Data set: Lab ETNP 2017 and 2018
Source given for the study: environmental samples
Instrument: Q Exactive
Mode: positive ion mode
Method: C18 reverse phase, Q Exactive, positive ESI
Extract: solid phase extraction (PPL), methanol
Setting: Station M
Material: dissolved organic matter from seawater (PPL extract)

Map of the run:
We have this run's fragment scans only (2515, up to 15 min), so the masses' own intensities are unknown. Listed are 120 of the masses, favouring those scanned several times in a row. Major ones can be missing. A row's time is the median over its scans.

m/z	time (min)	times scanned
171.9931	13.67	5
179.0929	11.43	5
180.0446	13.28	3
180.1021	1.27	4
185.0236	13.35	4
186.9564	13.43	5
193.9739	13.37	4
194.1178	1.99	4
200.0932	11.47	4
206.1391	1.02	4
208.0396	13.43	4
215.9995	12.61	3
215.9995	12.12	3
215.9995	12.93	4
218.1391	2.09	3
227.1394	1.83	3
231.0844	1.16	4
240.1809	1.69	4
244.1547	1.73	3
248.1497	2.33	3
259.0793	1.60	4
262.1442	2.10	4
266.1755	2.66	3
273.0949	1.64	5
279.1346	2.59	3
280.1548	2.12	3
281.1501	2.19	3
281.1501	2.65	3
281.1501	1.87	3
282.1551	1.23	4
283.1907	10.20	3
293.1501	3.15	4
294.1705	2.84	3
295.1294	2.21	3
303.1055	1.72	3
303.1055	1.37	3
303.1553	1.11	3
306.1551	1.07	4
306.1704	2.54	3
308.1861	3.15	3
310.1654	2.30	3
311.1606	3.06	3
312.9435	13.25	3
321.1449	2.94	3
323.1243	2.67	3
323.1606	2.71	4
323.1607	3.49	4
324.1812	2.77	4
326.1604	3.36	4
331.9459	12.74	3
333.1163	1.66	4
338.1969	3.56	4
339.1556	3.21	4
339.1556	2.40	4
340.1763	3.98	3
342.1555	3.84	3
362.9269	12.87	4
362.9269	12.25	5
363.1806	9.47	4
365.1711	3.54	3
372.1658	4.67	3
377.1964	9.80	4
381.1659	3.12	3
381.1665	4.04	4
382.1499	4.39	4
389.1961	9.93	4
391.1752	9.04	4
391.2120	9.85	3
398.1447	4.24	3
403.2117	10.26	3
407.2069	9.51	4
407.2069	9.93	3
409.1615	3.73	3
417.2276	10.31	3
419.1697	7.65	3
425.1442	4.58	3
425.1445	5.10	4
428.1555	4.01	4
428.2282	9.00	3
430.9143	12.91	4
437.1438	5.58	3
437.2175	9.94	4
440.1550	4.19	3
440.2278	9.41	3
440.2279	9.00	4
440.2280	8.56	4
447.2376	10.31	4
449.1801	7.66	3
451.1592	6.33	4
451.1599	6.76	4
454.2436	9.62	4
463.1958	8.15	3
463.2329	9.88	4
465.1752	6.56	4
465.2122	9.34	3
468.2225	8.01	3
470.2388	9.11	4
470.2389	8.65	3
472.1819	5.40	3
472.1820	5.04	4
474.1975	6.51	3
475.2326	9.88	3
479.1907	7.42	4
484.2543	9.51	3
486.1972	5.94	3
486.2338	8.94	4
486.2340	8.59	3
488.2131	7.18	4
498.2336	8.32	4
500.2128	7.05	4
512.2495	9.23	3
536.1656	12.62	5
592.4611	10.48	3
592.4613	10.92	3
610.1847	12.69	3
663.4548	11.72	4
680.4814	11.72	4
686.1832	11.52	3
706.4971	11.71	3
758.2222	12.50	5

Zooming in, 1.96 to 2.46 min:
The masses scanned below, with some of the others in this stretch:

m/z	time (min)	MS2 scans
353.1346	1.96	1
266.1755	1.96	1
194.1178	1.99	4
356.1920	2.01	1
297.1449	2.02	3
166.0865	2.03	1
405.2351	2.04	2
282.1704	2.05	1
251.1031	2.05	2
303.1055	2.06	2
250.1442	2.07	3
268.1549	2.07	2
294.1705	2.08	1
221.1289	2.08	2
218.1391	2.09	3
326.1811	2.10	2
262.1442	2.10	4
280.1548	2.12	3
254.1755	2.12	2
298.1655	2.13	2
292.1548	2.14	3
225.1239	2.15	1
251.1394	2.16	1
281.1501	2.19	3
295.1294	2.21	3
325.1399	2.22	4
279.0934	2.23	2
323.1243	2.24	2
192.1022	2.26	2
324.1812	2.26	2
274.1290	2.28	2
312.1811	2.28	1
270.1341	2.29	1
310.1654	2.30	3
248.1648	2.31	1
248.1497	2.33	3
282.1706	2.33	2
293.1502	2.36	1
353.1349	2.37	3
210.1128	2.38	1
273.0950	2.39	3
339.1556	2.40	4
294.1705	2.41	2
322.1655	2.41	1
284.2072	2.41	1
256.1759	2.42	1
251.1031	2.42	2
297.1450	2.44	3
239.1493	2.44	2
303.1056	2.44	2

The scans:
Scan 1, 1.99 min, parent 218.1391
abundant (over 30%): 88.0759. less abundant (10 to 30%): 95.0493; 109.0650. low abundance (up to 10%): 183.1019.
Assigned product ions: 109.0650 C7H9O+, 88.0759 C4H10NO+. Ion formula C10H20NO4+; adduct and structure open.

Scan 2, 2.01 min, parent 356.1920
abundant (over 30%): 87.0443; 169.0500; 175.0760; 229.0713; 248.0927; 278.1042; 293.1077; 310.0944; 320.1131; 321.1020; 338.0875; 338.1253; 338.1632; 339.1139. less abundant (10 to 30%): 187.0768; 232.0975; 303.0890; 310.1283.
Fragments with one fitting formula: 87.0443 C4H7O2+. Formula: undetermined. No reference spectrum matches.

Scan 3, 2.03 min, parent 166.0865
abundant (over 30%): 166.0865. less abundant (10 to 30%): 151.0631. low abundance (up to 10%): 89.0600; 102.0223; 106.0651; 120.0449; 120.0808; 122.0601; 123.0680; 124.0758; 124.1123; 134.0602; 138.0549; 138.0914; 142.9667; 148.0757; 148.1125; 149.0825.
Fragments: 148.0757 C9H10NO+, 138.0549 C7H8NO2+, 122.0601 C7H8NO+, 120.0449 C7H6NO+. Ion formula C9H12NO2+; adduct and structure open.

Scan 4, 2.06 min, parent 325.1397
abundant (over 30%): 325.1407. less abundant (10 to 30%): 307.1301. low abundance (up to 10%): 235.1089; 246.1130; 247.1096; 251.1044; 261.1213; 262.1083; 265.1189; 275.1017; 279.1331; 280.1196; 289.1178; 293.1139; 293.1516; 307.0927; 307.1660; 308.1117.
Fragments: 307.1301 C15H19N2O5+, 293.1139 C14H17N2O5+. Ion formula C15H21N2O6+; adduct and structure open.
Ranked candidates for C15H20N2O6 [M+H]+:
- NC(CCCCNC1=CC(=O)C(=O)C=C1CCC(=O)O)C(=O)O (4%)
- CC(C)CC(N=CC=C1C=C(C(=O)O)NC(C(=O)O)C1)C(=O)O (4%)
- COC1=C(O)C(=O)C(C)C(CC=C(C)CCC(=O)N=O)C1N=O (3%)
- something else (89%)

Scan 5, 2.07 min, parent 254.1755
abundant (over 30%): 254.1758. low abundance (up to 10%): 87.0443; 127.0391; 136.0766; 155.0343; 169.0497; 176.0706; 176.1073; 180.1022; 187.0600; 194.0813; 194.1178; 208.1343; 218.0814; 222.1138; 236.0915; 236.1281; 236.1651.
Neutral losses: H2O to 236.1651, C2H6O to 208.1343. Fragment formulas: 236.1651 C14H22NO2+, 194.1178 C11H16NO2+, 180.1022 C10H14NO2+, 87.0443 C4H7O2+. Best ion formula, uncertain: C14H24NO3+.

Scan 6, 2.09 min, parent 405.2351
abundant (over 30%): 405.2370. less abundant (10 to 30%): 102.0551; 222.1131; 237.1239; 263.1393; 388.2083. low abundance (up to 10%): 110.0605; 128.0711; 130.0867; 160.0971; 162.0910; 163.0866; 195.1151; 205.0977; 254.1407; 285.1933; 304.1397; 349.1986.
Neutral losses: NH3 to 388.2083. Candidate ion formulas, none certain: C17H33N4O7+, score 0.77. If right, neutral C17H32N4O7, [M+H]+. Under C17H33N4O7+: fragment formulas: 388.2083 C17H30N3O7+, 304.1397 C13H22NO7+, 263.1393 C14H19N2O3+, 222.1131 C12H16NO3+, 205.0977 C11H13N2O2+, 102.0551 C4H8NO2+. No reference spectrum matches.

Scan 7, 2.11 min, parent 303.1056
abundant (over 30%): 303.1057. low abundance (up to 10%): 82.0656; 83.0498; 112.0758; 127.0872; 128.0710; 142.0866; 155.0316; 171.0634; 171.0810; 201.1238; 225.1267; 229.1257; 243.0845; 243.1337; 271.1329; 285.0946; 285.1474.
Neutral losses: H2O to 285.0946, C2H4O2 to 243.0845, C5H8O4 to 171.0634. Fragments with one fitting formula: 142.0866 C7H12NO2+, 128.0710 C6H10NO2+, 127.0872 C6H11N2O+, 112.0758 C6H10NO+, 82.0656 C5H8N+. Formula: undetermined. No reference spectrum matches.

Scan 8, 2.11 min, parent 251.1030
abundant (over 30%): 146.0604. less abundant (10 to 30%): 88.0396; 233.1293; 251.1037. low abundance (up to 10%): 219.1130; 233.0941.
Fragment formulas: 146.0604 C9H8NO+, 88.0396 C3H6NO2+. Ion C12H15N2O4+, likely [M+H]+ of C12H14N2O4; structure open.
Ranked candidates for C12H14N2O4 [M+H]+:
- COC(=O)C(N)CC1(O)C(=O)Nc2ccccc21 (in silico) (10%)
- something else (90%)

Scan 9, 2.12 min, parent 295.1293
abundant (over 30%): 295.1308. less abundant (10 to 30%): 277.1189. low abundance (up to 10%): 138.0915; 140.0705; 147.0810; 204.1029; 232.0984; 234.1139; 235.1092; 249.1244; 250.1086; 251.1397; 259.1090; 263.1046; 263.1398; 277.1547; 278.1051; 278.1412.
Assigned product ions: 277.1189 C14H17N2O4+, 251.1397 C13H19N2O3+, 249.1244 C13H17N2O3+, 138.0915 C8H12NO+. Ion formula C14H19N2O5+; adduct and structure open.

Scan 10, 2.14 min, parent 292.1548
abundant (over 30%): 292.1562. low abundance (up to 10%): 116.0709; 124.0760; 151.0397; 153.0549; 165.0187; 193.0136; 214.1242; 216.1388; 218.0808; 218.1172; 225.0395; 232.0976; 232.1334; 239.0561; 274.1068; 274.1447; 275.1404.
Neutral losses: H2O to 274.1447, C2H4O2 to 232.1334. Ion C16H22NO4+, likely [M+H]+ of C16H21NO4; structure open.

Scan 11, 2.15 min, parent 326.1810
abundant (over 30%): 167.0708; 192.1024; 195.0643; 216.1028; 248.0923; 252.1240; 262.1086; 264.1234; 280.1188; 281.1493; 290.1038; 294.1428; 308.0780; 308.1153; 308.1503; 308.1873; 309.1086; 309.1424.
Best ion formula, uncertain: C13H28NO8+. This spectrum alone may not be enough to confirm it.

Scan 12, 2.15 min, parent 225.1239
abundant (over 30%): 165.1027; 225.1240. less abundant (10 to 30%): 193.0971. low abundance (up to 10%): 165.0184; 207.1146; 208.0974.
Fragments: 208.0974 C11H14NO3+, 193.0971 C10H13N2O2+, 165.1027 C9H13N2O+. Ion C11H17N2O3+, likely [M+H]+ of C11H16N2O3; structure open.

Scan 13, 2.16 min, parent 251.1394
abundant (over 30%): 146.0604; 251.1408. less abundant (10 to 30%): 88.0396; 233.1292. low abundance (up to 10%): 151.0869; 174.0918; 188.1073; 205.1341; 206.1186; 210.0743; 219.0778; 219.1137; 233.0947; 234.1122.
Assigned ions: 234.1122 C13H16NO3+, 233.1292 C13H17N2O2+, 219.1137 C12H15N2O2+, 206.1186 C12H16NO2+, 146.0604 C9H8NO+, 88.0396 C3H6NO2+. Ion formula C13H19N2O3+; adduct and structure open.

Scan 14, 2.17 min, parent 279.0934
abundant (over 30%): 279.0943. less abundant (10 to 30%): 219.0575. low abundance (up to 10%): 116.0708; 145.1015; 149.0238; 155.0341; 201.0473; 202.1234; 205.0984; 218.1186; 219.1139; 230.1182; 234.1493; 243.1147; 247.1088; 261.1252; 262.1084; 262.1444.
Best ion formula, uncertain: C18H16OP+.

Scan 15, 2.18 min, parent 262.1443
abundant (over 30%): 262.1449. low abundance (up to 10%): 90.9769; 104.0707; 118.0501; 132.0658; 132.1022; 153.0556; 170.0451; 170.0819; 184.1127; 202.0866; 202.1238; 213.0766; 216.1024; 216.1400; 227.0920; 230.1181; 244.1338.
Assigned product ions: 244.1338 C15H18NO2+, 216.1024 C13H14NO2+, 202.1238 C13H16NO+, 132.1022 C6H14NO2+, 132.0658 C5H10NO3+, 118.0501 C4H8NO3+. Ion formula C15H20NO3+; adduct and structure open.

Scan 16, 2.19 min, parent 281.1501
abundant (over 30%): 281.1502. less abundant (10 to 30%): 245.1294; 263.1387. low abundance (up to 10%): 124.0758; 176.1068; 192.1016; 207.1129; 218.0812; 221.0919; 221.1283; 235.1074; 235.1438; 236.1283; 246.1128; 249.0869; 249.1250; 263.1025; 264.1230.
Assigned product ions: 264.1230 C14H18NO4+, 263.1387 C14H19N2O3+, 245.1294 C14H17N2O2+. Ion formula C14H21N2O4+; adduct and structure open.

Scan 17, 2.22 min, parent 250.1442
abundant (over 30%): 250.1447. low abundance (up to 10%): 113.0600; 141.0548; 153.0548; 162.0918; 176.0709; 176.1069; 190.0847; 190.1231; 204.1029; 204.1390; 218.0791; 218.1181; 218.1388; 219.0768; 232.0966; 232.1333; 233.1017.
Assigned ions: 232.1333 C14H18NO2+, 113.0600 C6H9O2+. Ion formula C14H20NO3+; adduct and structure open.

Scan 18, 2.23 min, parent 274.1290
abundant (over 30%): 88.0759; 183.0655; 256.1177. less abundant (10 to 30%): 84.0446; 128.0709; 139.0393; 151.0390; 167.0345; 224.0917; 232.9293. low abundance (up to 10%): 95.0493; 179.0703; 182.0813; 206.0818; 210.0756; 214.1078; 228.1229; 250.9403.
Fragment formulas: 256.1177 C12H18NO5+, 183.0655 C9H11O4+, 88.0759 C4H10NO+, 84.0446 C4H6NO+. Ion formula C12H20NO6+; adduct and structure open.

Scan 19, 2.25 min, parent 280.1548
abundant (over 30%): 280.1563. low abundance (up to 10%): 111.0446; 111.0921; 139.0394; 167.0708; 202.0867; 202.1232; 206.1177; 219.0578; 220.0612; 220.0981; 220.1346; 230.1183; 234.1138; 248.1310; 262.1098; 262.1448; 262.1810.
Neutral losses: H2O to 262.1448, C2H6O to 234.1138, C2H4O2 to 220.1346. Assigned product ions: 262.1448 C15H20NO3+, 206.1177 C12H16NO2+. Ion formula C15H22NO4+; adduct and structure open.

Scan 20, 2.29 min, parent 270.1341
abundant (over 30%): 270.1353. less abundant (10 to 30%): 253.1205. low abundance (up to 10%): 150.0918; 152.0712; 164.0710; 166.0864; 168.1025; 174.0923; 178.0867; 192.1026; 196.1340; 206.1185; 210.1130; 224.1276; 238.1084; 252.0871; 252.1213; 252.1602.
Neutral losses: CH4O to 238.1084, CH2O2 to 224.1276, C2H4O2 to 210.1130, CH2O2 + H2O to 206.1185. Assigned ions: 210.1130 C11H16NO3+, 166.0864 C9H12NO2+. Best ion formula, uncertain: C13H20NO5+.

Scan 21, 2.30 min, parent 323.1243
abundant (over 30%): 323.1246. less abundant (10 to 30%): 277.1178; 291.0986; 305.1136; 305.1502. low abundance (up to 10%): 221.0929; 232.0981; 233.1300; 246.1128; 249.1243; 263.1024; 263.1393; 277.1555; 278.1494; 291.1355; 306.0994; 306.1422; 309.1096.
Neutral losses: H2O to 305.1136, CH4O to 291.0986, CH2O2 to 277.1178, C2H4O2 to 263.1024. Assigned ions: 305.1136 C15H17N2O5+, 291.0986 C14H15N2O5+, 277.1178 C14H17N2O4+. Best ion formula, uncertain: C15H19N2O6+.

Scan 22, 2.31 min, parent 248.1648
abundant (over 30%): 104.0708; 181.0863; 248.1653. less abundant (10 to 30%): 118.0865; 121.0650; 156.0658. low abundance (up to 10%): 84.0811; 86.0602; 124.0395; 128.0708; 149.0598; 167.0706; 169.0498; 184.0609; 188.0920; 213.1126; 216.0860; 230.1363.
Assigned ions: 124.0395 C6H6NO2+, 121.0650 C8H9O+, 118.0865 C5H12NO2+, 104.0708 C4H10NO2+. Best ion formula, uncertain: C15H22NO2+.

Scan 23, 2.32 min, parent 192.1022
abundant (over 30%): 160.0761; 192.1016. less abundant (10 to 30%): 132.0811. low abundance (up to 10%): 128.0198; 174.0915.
Fragments: 160.0761 C10H10NO+, 132.0811 C9H10N+. Ion formula C11H14NO2+; adduct and structure open.

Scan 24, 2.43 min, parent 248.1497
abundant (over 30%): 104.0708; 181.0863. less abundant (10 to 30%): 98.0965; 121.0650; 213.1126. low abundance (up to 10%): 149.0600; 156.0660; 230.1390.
Fragment formulas: 230.1390 C11H20NO4+, 213.1126 C11H17O4+, 181.0863 C10H13O3+, 149.0600 C9H9O2+, 121.0650 C8H9O+. Ion formula C11H22NO5+; adduct and structure open.

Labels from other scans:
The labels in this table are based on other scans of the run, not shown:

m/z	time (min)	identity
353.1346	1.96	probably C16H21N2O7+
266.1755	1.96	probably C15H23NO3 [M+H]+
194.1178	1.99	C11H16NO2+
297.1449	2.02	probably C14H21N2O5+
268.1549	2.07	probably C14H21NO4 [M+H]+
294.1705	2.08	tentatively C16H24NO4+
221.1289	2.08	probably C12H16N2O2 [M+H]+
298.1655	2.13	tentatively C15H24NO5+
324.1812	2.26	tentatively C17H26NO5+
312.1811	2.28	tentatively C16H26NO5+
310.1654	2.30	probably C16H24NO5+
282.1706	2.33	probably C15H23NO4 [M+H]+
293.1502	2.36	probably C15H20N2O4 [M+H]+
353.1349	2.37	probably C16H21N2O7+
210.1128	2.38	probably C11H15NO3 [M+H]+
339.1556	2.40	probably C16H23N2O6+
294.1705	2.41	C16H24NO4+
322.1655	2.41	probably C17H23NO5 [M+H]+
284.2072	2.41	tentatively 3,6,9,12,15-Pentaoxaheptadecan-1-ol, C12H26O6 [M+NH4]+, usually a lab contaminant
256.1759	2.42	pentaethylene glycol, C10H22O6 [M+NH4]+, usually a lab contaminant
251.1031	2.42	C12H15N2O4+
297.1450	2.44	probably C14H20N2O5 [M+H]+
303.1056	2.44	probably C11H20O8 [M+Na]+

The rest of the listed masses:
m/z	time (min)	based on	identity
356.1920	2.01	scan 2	unassigned
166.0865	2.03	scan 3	C9H12NO2+
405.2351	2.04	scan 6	unassigned
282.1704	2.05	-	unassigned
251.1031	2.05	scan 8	probably C12H14N2O4 [M+H]+
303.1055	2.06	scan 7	unassigned
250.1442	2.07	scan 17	C14H20NO3+
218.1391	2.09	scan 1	C10H20NO4+
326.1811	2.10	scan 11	tentatively C13H28NO8+
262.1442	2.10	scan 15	C15H20NO3+
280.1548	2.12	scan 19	C15H22NO4+
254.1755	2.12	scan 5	tentatively C14H24NO3+
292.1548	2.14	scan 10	probably C16H21NO4 [M+H]+
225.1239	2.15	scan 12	probably C11H16N2O3 [M+H]+
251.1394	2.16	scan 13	C13H19N2O3+
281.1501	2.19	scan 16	C14H21N2O4+
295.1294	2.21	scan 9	C14H19N2O5+
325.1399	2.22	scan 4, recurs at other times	C15H21N2O6+ (perhaps background, or a peak's tail)
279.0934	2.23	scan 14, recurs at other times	tentatively C18H16OP+ (perhaps background, or a peak's tail)
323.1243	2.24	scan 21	tentatively C15H19N2O6+
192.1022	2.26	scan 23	C11H14NO2+
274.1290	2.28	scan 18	C12H20NO6+
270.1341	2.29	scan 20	tentatively C13H20NO5+
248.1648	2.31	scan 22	tentatively C15H22NO2+
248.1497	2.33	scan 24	C11H22NO5+
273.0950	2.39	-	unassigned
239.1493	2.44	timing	probably [M+H]+ of the molecule that gives 256.1759 (pentaethylene glycol), usually a lab contaminant

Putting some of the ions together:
- At 2.42 min, 2 masses probably come from one molecule, pentaethylene glycol (C10H22O6), usually a lab contaminant: 256.1759 [M+NH4]+ and 239.1493 [M+H]+.